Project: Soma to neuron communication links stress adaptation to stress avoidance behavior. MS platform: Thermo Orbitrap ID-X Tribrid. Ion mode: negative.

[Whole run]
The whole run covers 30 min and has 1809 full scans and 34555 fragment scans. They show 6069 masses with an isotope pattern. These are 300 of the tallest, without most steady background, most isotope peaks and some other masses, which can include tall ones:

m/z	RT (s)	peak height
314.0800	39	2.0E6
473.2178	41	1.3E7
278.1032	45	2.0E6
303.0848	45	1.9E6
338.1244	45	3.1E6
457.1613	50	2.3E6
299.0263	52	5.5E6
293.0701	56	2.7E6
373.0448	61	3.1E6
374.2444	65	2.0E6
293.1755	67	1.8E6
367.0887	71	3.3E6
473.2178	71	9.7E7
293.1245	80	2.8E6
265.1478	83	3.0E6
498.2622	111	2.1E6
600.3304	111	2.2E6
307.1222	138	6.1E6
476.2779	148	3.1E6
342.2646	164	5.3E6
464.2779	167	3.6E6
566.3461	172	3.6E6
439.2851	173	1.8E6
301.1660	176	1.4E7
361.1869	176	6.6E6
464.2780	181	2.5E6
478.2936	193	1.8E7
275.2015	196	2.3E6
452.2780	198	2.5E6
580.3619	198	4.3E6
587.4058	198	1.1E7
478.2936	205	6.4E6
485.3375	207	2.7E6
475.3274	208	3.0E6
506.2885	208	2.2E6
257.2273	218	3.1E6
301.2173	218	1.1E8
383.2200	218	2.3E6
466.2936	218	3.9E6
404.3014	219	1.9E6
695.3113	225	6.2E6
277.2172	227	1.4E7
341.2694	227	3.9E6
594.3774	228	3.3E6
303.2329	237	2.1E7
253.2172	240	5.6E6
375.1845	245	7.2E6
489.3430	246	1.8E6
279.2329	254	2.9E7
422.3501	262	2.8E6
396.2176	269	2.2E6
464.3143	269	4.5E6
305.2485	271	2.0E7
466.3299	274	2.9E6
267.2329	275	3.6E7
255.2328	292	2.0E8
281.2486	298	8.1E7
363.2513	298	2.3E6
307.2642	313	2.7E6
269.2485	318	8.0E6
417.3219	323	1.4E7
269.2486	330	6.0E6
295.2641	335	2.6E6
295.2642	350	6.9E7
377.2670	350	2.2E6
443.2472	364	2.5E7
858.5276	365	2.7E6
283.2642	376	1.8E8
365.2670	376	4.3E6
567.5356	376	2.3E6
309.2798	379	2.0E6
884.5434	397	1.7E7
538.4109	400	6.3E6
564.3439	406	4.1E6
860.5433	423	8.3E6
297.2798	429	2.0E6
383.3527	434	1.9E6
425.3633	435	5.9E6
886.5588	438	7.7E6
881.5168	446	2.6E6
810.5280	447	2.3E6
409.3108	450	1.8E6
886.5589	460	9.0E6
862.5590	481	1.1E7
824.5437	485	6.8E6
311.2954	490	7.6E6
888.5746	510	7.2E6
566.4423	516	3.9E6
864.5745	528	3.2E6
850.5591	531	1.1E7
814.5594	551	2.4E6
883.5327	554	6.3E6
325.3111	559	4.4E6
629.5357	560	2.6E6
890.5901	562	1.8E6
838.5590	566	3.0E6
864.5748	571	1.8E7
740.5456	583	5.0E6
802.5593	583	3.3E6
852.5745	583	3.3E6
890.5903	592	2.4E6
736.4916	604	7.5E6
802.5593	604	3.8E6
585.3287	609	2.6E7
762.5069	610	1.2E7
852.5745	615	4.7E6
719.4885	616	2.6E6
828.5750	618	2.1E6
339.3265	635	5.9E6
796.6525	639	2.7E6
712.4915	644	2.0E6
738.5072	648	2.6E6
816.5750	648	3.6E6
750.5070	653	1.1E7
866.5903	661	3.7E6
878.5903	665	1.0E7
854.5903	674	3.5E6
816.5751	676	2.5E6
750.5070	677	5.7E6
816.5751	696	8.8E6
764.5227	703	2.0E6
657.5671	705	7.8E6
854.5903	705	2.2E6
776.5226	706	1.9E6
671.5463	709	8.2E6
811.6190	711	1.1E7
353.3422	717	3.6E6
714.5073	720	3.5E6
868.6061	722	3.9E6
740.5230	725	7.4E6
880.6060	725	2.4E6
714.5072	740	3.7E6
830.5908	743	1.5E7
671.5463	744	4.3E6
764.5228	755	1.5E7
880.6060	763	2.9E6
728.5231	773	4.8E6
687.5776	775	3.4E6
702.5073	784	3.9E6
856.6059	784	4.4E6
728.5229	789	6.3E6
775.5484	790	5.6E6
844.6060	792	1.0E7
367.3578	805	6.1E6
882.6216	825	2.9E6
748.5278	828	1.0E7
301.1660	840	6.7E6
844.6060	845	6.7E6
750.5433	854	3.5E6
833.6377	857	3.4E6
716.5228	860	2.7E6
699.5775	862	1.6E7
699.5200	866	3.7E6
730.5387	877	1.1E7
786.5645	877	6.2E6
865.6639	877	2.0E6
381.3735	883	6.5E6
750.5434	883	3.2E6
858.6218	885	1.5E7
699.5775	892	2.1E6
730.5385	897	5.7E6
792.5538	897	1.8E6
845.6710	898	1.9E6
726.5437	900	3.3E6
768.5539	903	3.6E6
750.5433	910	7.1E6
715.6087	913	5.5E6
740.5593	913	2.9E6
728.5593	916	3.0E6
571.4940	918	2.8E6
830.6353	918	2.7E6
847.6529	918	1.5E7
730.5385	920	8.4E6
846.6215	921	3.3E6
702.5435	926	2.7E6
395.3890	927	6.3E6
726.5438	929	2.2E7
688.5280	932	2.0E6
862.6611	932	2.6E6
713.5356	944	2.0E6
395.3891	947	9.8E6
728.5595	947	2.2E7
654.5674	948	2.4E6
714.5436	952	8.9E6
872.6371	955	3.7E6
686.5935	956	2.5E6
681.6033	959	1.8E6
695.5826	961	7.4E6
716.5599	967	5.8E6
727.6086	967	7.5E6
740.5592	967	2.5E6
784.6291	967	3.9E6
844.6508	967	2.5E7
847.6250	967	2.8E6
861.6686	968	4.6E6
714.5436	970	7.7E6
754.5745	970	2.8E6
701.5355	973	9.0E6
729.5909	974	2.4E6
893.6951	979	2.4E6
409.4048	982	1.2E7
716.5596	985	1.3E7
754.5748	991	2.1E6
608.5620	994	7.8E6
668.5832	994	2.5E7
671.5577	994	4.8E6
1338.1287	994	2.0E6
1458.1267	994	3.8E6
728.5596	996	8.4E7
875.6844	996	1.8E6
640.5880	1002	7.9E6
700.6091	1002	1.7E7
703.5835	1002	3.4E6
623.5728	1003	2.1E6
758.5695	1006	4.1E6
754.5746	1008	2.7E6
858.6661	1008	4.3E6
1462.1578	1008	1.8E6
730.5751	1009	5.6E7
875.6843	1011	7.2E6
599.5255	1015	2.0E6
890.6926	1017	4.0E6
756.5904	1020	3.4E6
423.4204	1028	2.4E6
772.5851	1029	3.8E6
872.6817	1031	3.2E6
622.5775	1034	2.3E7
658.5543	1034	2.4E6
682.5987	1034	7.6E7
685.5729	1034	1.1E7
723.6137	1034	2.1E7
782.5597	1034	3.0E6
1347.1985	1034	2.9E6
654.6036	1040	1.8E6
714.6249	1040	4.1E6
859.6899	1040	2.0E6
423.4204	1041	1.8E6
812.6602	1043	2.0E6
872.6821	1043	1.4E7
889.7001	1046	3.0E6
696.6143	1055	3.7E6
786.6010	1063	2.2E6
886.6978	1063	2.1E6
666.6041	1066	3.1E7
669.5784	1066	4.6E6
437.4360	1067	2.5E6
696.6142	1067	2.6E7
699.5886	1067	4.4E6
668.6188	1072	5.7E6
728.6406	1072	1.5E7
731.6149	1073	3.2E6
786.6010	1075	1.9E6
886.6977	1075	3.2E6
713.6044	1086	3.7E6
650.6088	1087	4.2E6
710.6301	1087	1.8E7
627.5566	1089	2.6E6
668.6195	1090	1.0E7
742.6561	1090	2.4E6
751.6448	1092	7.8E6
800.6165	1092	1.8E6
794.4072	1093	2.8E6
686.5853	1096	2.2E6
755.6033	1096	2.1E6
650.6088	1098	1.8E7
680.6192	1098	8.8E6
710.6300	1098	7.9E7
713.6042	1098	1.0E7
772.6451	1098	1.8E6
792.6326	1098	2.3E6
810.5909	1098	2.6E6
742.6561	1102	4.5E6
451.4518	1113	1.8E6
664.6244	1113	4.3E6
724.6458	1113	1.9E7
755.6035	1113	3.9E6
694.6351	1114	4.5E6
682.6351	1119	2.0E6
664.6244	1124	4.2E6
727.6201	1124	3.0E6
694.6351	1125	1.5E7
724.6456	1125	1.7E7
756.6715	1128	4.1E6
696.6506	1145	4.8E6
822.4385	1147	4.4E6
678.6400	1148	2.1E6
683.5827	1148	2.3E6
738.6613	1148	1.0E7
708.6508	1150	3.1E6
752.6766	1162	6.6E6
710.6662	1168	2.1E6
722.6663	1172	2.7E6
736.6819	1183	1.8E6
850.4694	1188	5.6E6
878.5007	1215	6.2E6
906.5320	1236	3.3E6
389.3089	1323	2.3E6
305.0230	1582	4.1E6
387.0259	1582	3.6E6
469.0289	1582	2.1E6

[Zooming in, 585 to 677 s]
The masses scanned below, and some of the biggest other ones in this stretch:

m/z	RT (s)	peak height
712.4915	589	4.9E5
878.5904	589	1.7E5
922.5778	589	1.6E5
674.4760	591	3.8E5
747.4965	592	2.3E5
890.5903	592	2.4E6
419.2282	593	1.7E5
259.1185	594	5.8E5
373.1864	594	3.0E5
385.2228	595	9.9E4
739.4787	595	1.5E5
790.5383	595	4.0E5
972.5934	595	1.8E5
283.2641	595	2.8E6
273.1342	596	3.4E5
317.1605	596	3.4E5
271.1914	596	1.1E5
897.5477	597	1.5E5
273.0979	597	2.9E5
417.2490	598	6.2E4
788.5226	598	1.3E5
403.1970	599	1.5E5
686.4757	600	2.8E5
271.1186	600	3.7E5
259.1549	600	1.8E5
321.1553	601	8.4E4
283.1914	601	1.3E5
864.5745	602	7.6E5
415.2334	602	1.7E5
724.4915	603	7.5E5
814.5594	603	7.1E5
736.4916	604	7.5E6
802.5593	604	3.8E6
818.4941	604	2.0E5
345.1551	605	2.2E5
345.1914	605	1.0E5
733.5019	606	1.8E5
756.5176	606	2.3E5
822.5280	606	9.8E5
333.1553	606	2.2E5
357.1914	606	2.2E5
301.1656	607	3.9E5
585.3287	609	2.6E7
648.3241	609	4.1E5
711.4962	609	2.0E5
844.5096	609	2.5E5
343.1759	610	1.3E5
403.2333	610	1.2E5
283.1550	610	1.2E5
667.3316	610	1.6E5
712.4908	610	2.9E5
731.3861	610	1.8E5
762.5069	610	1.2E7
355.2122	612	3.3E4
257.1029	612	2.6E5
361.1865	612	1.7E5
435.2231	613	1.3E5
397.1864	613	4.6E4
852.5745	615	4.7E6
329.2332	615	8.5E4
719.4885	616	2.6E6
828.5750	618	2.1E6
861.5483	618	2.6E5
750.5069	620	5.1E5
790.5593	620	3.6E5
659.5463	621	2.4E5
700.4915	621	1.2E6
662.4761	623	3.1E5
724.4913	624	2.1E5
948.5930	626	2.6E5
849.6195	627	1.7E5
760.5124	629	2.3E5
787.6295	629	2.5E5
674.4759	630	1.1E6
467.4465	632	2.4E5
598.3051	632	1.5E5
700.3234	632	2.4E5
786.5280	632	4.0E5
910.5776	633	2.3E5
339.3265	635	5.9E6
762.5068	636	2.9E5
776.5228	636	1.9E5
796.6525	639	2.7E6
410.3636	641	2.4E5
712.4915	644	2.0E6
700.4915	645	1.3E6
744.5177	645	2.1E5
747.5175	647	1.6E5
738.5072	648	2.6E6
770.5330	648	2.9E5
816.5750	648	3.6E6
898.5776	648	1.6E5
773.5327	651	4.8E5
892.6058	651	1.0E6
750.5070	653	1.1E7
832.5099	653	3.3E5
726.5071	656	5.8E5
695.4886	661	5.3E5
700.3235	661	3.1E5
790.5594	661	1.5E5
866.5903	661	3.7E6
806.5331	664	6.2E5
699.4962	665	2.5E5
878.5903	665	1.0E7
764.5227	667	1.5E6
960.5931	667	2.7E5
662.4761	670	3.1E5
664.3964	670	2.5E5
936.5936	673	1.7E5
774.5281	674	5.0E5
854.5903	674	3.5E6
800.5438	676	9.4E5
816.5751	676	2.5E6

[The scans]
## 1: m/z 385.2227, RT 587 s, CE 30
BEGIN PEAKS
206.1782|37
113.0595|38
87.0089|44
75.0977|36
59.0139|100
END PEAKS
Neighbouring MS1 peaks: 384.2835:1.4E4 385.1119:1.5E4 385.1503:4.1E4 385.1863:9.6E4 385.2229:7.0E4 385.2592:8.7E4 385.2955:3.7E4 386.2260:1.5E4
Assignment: The ion is C20H33O7-. Estimated probability 0.91.
Peaks:
  59.0139 C2H3O2-
  87.0089 C3H3O3-

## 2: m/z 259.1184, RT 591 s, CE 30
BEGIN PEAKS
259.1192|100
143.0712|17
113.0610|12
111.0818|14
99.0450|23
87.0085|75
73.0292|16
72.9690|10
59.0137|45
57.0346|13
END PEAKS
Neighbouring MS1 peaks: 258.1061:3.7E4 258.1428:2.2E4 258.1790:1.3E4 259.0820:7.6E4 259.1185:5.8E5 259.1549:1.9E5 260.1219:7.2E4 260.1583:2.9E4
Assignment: The ion is C12H19O6-. Estimated probability 1.00.
Peaks:
  57.0346 C3H5O-
  59.0137 C2H3O2-
  73.0292 C3H5O2-
  87.0085 C3H3O3-
  99.0450 C5H7O2-
  111.0818 C7H11O-
  113.0610 C6H9O2-
  143.0712 C7H11O3-
  259.1192 precursor

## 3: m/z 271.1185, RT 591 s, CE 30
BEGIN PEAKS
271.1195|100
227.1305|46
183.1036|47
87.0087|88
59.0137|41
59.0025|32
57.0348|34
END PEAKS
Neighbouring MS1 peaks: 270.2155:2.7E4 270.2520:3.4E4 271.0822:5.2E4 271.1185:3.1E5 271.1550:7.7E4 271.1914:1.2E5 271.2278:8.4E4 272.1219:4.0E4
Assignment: The ion is C13H19O6-. Estimated probability 0.99.
Peaks:
  57.0348 C3H5O-
  59.0137 C2H3O2-
  87.0087 C3H3O3-
  183.1036 C10H15O3- (loss of C3H4O3)
  271.1195 precursor

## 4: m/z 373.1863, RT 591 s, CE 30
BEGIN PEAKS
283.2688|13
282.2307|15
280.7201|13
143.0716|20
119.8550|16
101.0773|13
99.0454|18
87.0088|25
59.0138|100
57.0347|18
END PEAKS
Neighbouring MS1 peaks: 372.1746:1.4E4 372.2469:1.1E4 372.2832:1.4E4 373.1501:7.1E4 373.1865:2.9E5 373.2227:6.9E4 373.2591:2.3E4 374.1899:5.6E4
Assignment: The ion is C18H29O8-. Estimated probability 0.98.
Peaks:
  57.0347 C3H5O-
  59.0138 C2H3O2-
  87.0088 C3H3O3-
  99.0454 C5H7O2-
  143.0716 C7H11O3-

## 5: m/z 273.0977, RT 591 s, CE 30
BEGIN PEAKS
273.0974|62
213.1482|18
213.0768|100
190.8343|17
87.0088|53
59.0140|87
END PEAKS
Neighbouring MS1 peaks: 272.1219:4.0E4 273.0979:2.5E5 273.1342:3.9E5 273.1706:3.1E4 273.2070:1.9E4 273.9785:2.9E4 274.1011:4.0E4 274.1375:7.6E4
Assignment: The ion is C12H17O7-. Estimated probability 0.94.
Peaks:
  59.0140 C2H3O2-
  87.0088 C3H3O3-
  213.0768 C10H13O5- (loss of C2H4O2)
  273.0974 precursor

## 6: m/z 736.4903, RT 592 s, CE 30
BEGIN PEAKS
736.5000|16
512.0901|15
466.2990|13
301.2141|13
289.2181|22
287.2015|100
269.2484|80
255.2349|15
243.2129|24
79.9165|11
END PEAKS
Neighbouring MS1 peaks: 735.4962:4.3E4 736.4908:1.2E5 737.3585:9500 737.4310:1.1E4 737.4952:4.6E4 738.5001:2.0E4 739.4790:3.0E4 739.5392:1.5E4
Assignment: Ion C41H71NO8P-, likely [M-H]- of C41H72NO8P; structure open. Estimated probability 0.92. Likely class: Glycerophospholipids.
Peaks:
  269.2484 C17H33O2-
  287.2015 C19H27O2-
  289.2181 C19H29O2-
  736.5000 precursor

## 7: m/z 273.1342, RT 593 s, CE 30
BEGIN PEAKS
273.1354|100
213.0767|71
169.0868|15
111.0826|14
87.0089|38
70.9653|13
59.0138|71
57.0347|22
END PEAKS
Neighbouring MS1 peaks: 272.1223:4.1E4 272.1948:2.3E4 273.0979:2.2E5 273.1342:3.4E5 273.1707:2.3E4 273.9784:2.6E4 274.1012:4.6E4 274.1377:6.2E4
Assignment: The ion is C13H21O6-. Estimated probability 1.00.
Peaks:
  57.0347 C3H5O-
  59.0138 C2H3O2-
  87.0089 C3H3O3-
  169.0868 C9H13O3-
  213.0767 C10H13O5- (loss of C3H8O)
  273.1354 precursor

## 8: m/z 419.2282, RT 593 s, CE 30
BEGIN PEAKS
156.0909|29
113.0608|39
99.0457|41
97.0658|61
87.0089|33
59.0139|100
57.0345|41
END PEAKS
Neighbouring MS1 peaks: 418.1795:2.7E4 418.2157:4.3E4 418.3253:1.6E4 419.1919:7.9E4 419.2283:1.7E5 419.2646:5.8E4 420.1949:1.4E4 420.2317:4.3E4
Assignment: Ion formula probably C20H35O9-. Estimated probability 0.62.
Peaks:
  57.0345 C3H5O-
  59.0139 C2H3O2-
  87.0089 C3H3O3-
  97.0658 C6H9O-
  99.0457 C5H7O2-
  113.0608 C6H9O2-

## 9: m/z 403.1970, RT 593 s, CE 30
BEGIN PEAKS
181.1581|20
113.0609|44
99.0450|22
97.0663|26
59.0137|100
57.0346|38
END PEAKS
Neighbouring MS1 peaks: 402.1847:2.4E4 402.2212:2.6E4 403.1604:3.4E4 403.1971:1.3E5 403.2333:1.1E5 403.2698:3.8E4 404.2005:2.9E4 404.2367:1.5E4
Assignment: The ion is C19H31O9-. Estimated probability 0.99.
Peaks:
  57.0346 C3H5O-
  59.0137 C2H3O2-
  97.0663 C6H9O-
  99.0450 C5H7O2-
  113.0609 C6H9O2-

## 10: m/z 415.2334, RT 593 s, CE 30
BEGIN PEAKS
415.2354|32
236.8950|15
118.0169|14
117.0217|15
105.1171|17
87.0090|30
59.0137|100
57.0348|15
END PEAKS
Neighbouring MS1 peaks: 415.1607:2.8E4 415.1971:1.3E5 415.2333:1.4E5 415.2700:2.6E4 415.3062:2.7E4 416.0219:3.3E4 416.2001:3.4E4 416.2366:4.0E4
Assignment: The ion is C21H35O8-. Estimated probability 0.99.
Peaks:
  57.0348 C3H5O-
  59.0137 C2H3O2-
  87.0090 C3H3O3-
  415.2354 precursor

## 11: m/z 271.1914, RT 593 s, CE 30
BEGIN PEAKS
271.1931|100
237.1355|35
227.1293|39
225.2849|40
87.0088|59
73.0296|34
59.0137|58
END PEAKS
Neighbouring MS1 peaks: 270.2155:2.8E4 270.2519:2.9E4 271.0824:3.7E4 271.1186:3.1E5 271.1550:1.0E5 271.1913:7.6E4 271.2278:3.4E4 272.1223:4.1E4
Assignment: The ion is C15H27O4-. Estimated probability 1.00.
Peaks:
  59.0137 C2H3O2-
  73.0296 C3H5O2-
  87.0088 C3H3O3-
  227.1293 C12H19O4- (loss of C3H8)
  271.1931 precursor

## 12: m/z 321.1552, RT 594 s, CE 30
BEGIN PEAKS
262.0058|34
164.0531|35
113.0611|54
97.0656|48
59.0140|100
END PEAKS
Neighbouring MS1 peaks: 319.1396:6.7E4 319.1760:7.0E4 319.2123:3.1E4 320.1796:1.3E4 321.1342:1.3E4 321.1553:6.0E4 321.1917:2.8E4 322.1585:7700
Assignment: The ion is C14H25O8-. Estimated probability 0.95.
Peaks:
  59.0140 C2H3O2-
  97.0656 C6H9O-
  113.0611 C6H9O2-

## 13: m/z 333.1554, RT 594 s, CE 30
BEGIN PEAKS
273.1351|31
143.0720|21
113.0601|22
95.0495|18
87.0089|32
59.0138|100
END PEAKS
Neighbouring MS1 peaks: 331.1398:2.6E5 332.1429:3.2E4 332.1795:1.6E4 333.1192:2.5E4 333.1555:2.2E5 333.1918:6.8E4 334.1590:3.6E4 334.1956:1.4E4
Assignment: The ion is C15H25O8-. Estimated probability 0.98.
Peaks:
  59.0138 C2H3O2-
  87.0089 C3H3O3-
  95.0495 C6H7O-
  113.0601 C6H9O2-
  143.0720 C7H11O3-
  273.1351 C13H21O6- (loss of C2H4O2)

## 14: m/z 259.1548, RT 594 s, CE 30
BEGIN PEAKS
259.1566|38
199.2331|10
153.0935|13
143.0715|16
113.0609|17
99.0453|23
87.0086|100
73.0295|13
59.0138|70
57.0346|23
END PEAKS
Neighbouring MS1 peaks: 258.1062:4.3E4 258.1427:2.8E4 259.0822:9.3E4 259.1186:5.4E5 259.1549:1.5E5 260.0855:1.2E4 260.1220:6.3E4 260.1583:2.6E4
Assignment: The ion is C13H23O5-. Estimated probability 1.00.
Peaks:
  57.0346 C3H5O-
  59.0138 C2H3O2-
  73.0295 C3H5O2-
  87.0086 C3H3O3-
  99.0453 C5H7O2-
  113.0609 C6H9O2-
  143.0715 C7H11O3-
  259.1566 precursor

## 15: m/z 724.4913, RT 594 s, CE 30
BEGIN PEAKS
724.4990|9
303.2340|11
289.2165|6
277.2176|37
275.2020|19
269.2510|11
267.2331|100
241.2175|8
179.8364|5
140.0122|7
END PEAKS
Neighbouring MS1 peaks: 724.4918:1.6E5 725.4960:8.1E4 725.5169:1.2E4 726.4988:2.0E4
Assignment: Fragments are those of a phosphatidylethanolamine. Mass fits PE 17:1_18:3, C40H72NO8P, as [M-H]-.
Peaks:
  140.0122 C2H7NO4P-
  241.2175 C15H29O2-
  267.2331 C17H31O2-
  275.2020 C18H27O2-
  277.2176 C18H29O2-
  289.2165 C19H29O2-
  724.4990 precursor

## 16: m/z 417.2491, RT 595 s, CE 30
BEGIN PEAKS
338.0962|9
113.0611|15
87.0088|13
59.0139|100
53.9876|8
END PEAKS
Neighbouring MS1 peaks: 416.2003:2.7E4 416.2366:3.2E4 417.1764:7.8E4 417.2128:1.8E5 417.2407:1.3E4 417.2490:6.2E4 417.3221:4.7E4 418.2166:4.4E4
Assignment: The ion is C21H37O8-. Estimated probability 0.95.
Peaks:
  59.0139 C2H3O2-
  87.0088 C3H3O3-
  113.0611 C6H9O2-

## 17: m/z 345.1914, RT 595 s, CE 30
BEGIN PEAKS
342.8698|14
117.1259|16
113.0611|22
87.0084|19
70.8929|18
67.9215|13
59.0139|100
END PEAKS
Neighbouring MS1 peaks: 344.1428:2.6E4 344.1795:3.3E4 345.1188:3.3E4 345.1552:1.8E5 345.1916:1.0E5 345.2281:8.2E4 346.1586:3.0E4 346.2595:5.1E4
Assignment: The ion is C17H29O7-. Estimated probability 0.97.
Peaks:
  59.0139 C2H3O2-
  87.0084 C3H3O3-
  113.0611 C6H9O2-

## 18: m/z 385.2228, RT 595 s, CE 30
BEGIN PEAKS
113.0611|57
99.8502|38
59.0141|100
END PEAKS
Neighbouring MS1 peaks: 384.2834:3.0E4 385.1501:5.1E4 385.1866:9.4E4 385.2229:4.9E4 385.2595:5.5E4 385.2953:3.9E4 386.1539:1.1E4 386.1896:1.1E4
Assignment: The ion is C20H33O7-. Estimated probability 0.91.
Peaks:
  59.0141 C2H3O2-
  113.0611 C6H9O2-

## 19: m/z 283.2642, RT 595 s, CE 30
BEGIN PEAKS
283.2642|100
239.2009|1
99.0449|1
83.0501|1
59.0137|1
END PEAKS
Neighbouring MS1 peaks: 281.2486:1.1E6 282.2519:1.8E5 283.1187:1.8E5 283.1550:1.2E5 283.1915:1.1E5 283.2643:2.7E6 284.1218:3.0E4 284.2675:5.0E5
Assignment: The ion is C18H35O2-. May be an in-source fragment. Estimated probability 0.97.
Peaks:
  59.0137 C2H3O2-
  83.0501 C5H7O-
  99.0449 C5H7O2-
  239.2009 C15H27O2- (loss of C3H8)
  283.2642 precursor

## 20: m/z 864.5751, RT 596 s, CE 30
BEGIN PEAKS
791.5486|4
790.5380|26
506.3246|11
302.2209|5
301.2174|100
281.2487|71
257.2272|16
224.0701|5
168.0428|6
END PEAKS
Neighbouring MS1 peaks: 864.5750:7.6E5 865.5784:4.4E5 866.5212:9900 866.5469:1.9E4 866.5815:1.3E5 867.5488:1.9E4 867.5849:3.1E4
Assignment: Level 3: PC 18:1_20:5 | C46H80NO8P | [M+CH3COO]-. Double-bond positions are not determined.
Peaks:
  168.0428 C4H11NO4P-
  224.0701 C7H15NO5P-
  257.2272 C19H29-
  281.2487 C18H33O2-
  301.2174 C20H29O2-
  506.3246 C25H49NO7P-
  790.5380 C45H77NO8P- (loss of C3H6O2)

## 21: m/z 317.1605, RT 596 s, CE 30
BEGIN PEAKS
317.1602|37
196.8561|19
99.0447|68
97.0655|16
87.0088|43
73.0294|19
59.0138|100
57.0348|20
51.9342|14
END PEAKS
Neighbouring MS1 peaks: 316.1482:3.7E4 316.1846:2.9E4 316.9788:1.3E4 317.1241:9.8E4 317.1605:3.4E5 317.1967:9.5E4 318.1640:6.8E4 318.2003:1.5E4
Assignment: The ion is C15H25O7-. Estimated probability 0.92.
Peaks:
  57.0348 C3H5O-
  59.0138 C2H3O2-
  73.0294 C3H5O2-
  87.0088 C3H3O3-
  97.0655 C6H9O-
  99.0447 C5H7O2-
  317.1602 precursor

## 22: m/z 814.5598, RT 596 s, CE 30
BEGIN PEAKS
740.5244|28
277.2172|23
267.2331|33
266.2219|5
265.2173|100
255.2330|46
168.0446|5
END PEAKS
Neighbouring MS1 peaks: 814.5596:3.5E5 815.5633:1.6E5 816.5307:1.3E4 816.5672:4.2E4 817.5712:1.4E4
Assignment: Level 3: PC 34:3 | C42H78NO8P | [M+CH3COO]-.
Peaks:
  168.0446 C11H6NO-
  255.2330 C16H31O2-
  265.2173 C17H29O2-
  267.2331 C17H31O2-
  277.2172 C18H29O2-
  740.5244 C41H75NO8P- (loss of C3H6O2)

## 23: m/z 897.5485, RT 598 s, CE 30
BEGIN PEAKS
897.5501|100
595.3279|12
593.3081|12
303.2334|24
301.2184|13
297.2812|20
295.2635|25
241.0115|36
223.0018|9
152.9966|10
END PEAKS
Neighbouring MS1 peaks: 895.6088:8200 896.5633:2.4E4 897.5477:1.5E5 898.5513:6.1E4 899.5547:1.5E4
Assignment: PI 39:5, C48H83O13P, [M-H]-; phosphatidylinositol by its class-specific fragments.
Peaks:
  152.9966 C3H6O5P-
  223.0018 C6H8O7P-
  241.0115 C6H10O8P-
  295.2635 C19H35O2-
  303.2334 C20H31O2-
  593.3081 C28H50O11P-
  897.5501 precursor

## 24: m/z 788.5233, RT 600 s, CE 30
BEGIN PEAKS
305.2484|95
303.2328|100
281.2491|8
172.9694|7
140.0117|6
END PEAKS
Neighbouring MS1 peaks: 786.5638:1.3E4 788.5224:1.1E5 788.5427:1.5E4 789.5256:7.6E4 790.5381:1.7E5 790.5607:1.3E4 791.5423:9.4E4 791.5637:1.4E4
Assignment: Fragments are those of a phosphatidylethanolamine. Mass fits PE 20:3_20:4, C45H76NO8P, as [M-H]-. Chain lengths come from the fragments; sn-positions and double-bond positions are open.
Peaks:
  140.0117 C2H7NO4P-
  281.2491 C18H33O2-
  303.2328 C20H31O2-
  305.2484 C20H33O2-

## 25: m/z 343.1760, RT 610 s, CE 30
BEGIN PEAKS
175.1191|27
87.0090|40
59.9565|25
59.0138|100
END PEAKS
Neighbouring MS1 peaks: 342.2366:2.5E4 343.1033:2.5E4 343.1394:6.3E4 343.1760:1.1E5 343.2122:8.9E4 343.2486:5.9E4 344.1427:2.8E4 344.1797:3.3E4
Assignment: The ion is C17H27O7-. Estimated probability 0.91.
Peaks:
  59.0138 C2H3O2-
  87.0090 C3H3O3-

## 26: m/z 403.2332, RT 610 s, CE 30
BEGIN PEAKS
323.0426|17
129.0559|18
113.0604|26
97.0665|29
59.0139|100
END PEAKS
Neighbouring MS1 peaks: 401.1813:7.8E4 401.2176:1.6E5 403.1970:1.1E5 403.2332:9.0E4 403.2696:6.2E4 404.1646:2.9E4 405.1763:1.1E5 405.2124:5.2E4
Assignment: The ion is C20H35O8-. Estimated probability 0.98.
Peaks:
  59.0139 C2H3O2-
  97.0665 C6H9O-
  113.0604 C6H9O2-
  129.0559 C6H9O3-

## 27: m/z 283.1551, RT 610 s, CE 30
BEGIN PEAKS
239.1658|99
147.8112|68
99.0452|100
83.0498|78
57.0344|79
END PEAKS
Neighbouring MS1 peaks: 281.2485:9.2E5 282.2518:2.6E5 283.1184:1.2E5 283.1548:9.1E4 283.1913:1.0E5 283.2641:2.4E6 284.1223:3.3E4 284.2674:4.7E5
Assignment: The ion is C15H23O5-. Estimated probability 0.98.
Peaks:
  57.0344 C3H5O-
  83.0498 C5H7O-
  99.0452 C5H7O2-
  239.1658 C14H23O3- (loss of CO2)

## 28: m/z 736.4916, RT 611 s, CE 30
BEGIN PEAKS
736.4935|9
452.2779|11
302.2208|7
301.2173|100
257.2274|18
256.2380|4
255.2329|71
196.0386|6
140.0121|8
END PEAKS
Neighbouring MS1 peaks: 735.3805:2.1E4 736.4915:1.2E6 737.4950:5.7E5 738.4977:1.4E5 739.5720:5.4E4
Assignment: Lipid: PE 16:0_20:5 (C41H72NO8P, [M-H]-).
Peaks:
  140.0121 C2H7NO4P-
  196.0386 C5H11NO5P-
  255.2329 C16H31O2-
  257.2274 C19H29-
  301.2173 C20H29O2-
  452.2779 C21H43NO7P-
  736.4935 precursor

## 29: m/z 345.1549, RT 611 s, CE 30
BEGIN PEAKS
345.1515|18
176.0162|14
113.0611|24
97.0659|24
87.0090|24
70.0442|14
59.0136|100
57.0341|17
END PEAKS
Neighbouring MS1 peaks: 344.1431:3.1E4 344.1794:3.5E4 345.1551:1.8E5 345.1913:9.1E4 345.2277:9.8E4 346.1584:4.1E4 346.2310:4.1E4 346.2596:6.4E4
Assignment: The ion is C16H25O8-. Estimated probability 0.97.
Peaks:
  57.0341 C3H5O-
  59.0136 C2H3O2-
  87.0090 C3H3O3-
  97.0659 C6H9O-
  113.0611 C6H9O2-
  345.1515 precursor

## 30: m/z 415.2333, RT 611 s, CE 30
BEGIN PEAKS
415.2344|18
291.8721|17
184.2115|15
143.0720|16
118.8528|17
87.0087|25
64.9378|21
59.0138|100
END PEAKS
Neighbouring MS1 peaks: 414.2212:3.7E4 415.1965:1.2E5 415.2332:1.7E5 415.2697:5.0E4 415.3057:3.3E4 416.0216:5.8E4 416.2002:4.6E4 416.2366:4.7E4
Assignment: The ion is C21H35O8-. Estimated probability 0.98.
Peaks:
  59.0138 C2H3O2-
  87.0087 C3H3O3-
  143.0720 C7H11O3-
  415.2344 precursor

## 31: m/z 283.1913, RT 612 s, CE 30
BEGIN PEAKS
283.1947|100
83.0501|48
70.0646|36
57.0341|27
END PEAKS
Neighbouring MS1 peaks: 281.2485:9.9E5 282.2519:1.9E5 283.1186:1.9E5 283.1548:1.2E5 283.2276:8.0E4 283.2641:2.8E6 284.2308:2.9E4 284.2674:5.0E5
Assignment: The ion is C16H27O4-. Estimated probability 0.92.
Peaks:
  57.0341 C3H5O-
  83.0501 C5H7O-
  283.1947 precursor

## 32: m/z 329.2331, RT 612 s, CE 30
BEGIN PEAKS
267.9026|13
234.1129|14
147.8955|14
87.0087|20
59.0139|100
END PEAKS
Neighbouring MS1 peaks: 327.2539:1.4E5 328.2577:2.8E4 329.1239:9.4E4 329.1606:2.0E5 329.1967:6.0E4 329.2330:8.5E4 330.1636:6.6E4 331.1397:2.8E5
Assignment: The ion is C18H33O5-. Estimated probability 0.92.
Peaks:
  59.0139 C2H3O2-
  87.0087 C3H3O3-

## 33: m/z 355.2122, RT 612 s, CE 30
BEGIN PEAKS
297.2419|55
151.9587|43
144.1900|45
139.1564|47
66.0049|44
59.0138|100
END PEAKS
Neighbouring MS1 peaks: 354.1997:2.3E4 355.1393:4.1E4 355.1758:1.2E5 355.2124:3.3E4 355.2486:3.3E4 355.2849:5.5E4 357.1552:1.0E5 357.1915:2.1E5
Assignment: Ion formula probably C19H31O6-. Much of the strong signal is not assigned to this ion. The spectrum may be mixed.

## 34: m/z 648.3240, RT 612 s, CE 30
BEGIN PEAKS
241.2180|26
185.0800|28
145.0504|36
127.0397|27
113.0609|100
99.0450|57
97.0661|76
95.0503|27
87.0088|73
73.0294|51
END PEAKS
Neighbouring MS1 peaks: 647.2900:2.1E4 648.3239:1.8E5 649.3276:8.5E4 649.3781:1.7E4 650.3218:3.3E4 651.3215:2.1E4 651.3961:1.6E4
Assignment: Not annotated.

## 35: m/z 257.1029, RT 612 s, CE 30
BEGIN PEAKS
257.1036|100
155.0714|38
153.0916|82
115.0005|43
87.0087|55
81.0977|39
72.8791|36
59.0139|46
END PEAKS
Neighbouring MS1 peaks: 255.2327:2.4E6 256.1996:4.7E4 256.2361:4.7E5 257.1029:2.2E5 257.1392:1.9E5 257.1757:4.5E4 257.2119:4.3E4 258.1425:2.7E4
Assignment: The ion is C12H17O6-. Estimated probability 0.98.
Peaks:
  59.0139 C2H3O2-
  87.0087 C3H3O3-
  153.0916 C9H13O2-
  155.0714 C8H11O3-
  257.1036 precursor

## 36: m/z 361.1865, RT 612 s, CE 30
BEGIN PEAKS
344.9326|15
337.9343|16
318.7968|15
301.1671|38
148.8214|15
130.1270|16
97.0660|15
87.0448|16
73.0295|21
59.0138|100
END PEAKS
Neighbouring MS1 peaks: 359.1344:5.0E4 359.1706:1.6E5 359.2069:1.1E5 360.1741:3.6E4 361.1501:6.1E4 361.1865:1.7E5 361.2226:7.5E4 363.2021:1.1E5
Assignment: The ion is C17H29O8-. Estimated probability 0.97.
Peaks:
  59.0138 C2H3O2-
  73.0295 C3H5O2-
  87.0448 C4H7O2-
  97.0660 C6H9O-

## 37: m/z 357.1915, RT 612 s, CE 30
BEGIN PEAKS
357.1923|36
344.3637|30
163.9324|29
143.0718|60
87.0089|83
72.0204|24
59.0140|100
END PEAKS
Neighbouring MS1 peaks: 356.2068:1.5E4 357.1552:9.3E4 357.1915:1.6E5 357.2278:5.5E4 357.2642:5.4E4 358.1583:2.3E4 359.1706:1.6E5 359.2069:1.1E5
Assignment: The ion is C18H29O7-. Estimated probability 0.99.
Peaks:
  59.0140 C2H3O2-
  87.0089 C3H3O3-
  143.0718 C7H11O3-
  357.1923 precursor

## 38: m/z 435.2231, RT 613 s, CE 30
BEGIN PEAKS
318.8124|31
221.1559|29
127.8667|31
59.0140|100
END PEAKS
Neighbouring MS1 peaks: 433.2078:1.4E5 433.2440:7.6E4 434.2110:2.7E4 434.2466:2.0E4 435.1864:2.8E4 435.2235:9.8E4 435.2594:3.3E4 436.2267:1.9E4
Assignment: The ion is C20H35O10-. Estimated probability 0.92.
Peaks:
  59.0140 C2H3O2-

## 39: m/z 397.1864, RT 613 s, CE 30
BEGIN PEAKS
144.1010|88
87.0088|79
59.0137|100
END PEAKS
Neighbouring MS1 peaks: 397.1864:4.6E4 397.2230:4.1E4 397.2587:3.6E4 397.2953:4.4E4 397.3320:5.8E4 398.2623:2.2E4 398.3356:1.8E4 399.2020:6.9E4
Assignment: Ion formula probably C20H29O8-. Estimated probability 0.63. The spectrum may be mixed.
Peaks:
  59.0137 C2H3O2-
  87.0088 C3H3O3-

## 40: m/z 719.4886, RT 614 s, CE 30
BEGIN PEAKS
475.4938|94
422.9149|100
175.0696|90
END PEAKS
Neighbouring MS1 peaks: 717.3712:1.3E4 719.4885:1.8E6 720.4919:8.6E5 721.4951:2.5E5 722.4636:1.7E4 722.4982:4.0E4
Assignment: Ion formula probably C38H72O10P-. Another ion of the same compound would help confirm this.

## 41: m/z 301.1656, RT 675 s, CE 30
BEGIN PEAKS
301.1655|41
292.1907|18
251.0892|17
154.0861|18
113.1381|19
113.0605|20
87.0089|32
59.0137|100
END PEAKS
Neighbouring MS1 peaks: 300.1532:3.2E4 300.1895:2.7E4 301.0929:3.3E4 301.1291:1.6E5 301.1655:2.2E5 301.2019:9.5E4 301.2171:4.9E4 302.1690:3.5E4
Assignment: The ion is C15H25O6-. Estimated probability 1.00.
Peaks:
  59.0137 C2H3O2-
  87.0089 C3H3O3-
  113.0605 C6H9O2-
  301.1655 precursor

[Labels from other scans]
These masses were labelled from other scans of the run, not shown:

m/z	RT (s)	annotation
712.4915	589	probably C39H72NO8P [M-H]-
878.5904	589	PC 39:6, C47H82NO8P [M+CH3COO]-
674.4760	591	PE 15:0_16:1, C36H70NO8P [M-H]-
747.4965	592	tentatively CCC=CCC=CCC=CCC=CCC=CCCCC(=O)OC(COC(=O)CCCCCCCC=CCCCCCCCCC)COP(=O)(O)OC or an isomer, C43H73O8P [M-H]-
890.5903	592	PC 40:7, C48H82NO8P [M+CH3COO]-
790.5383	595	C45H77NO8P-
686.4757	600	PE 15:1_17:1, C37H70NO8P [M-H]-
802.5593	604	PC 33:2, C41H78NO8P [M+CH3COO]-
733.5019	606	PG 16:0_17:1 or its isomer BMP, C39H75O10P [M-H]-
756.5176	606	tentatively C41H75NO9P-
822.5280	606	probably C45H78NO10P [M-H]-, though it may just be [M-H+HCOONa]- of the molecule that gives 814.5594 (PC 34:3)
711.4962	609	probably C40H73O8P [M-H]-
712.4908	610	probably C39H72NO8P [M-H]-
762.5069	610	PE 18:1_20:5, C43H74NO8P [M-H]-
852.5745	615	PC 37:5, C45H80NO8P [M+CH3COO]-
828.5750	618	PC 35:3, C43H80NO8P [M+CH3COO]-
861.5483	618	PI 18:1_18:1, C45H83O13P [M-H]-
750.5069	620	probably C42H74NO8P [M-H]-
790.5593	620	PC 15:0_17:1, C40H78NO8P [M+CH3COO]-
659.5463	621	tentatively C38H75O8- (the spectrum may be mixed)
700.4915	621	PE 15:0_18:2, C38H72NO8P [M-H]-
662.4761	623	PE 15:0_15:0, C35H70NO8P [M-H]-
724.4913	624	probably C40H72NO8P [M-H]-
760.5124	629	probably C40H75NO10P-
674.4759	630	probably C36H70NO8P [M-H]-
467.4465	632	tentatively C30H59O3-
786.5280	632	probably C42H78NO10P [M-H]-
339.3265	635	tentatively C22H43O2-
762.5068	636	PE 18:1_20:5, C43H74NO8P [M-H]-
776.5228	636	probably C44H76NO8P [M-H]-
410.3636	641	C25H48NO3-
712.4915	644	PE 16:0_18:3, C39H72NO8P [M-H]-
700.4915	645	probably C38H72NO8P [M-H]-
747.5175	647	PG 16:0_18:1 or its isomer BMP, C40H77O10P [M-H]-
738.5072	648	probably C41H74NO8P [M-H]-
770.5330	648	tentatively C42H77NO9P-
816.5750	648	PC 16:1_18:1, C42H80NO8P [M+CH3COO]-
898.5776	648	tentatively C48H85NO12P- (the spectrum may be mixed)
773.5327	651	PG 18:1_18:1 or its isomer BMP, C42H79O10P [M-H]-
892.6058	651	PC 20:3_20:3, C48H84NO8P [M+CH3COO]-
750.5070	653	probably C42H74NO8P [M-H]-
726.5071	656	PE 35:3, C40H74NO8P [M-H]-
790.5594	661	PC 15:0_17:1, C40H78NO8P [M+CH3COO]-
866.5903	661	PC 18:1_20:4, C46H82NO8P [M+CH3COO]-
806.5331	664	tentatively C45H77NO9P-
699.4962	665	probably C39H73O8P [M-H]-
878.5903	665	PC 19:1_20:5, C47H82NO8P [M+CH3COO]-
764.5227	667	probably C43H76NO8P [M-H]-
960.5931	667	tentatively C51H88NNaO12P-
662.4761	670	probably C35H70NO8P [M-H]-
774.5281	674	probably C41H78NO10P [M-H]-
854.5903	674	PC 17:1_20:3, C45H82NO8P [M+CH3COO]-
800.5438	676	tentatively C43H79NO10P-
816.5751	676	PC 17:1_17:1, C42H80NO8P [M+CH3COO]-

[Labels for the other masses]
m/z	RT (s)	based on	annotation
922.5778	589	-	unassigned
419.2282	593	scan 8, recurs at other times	tentatively C20H35O9- (perhaps background, or a peak's tail)
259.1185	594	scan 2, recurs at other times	C12H19O6- (perhaps background, or a peak's tail)
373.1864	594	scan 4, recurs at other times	C18H29O8- (perhaps background, or a peak's tail)
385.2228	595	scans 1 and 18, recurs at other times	C20H33O7- (perhaps background, or a peak's tail)
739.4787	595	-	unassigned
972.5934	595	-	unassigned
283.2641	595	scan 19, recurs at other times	C18H35O2- (perhaps background, or a peak's tail)
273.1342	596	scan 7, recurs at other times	C13H21O6- (perhaps background, or a peak's tail)
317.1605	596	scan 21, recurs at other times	C15H25O7- (perhaps background, or a peak's tail)
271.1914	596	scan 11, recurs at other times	C15H27O4- (perhaps background, or a peak's tail)
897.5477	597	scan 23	PI 39:5, C48H83O13P [M-H]-
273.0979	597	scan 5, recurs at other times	C12H17O7- (perhaps background, or a peak's tail)
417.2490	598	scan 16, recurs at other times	C21H37O8- (perhaps background, or a peak's tail)
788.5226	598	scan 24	PE 20:3_20:4, C45H76NO8P [M-H]-
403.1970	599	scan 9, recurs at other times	C19H31O9- (perhaps background, or a peak's tail)
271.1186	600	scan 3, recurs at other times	C13H19O6- (perhaps background, or a peak's tail)
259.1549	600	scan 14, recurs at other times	C13H23O5- (perhaps background, or a peak's tail)
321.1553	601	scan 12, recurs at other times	C14H25O8- (perhaps background, or a peak's tail)
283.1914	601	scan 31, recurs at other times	C16H27O4- (perhaps background, or a peak's tail)
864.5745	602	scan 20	PC 18:1_20:5, C46H80NO8P [M+CH3COO]-
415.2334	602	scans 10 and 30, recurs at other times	C21H35O8- (perhaps background, or a peak's tail)
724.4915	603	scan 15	PE 17:1_18:3, C40H72NO8P [M-H]-
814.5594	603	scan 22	PC 34:3, C42H78NO8P [M+CH3COO]-
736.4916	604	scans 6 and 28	PE 16:0_20:5, C41H72NO8P [M-H]-
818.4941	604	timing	probably [M-H+CH3COONa]- of the molecule that gives 736.4916 (PE 16:0_20:5)
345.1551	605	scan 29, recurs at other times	C16H25O8- (perhaps background, or a peak's tail)
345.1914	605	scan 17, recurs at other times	C17H29O7- (perhaps background, or a peak's tail)
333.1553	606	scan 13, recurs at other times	C15H25O8- (perhaps background, or a peak's tail)
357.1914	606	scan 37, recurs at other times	C18H29O7- (perhaps background, or a peak's tail)
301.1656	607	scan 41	C15H25O6-
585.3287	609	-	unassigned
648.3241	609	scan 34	unassigned
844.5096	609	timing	probably [M-H+CH3COONa]- of the molecule that gives 762.5069 (PE 18:1_20:5)
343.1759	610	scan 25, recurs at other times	C17H27O7- (perhaps background, or a peak's tail)
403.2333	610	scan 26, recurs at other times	C20H35O8- (perhaps background, or a peak's tail)
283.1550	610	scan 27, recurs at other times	C15H23O5- (perhaps background, or a peak's tail)
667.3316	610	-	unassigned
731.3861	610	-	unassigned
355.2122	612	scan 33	tentatively C19H31O6- (the spectrum may be mixed)
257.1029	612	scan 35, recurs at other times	C12H17O6- (perhaps background, or a peak's tail)
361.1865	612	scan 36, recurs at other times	C17H29O8- (perhaps background, or a peak's tail)
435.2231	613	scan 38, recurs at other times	C20H35O10- (perhaps background, or a peak's tail)
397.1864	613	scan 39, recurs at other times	tentatively C20H29O8- (the spectrum may be mixed) (perhaps background, or a peak's tail)
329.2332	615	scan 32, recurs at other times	C18H33O5- (perhaps background, or a peak's tail)
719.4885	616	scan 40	tentatively C38H72O10P-
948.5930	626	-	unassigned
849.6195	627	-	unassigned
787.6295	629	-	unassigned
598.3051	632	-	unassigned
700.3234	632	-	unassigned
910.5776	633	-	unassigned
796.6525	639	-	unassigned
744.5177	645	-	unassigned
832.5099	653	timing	probably [M-H+CH3COONa]- of the molecule that gives 750.5070 (C42H74NO8P)
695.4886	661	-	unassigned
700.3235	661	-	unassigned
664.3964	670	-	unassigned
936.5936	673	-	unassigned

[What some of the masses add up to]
- At 604 s, 2 masses probably come from one molecule, PE 16:0_20:5 (C41H72NO8P): 736.4916 [M-H]- and 818.4941 [M-H+CH3COONa]-.
- At 610 s, 2 masses probably come from one molecule, PE 18:1_20:5 (C43H74NO8P): 762.5069 [M-H]- and 844.5096 [M-H+CH3COONa]-.
- At 653 s, 2 masses probably come from one molecule, C42H74NO8P: 750.5070 [M-H]- and 832.5099 [M-H+CH3COONa]-.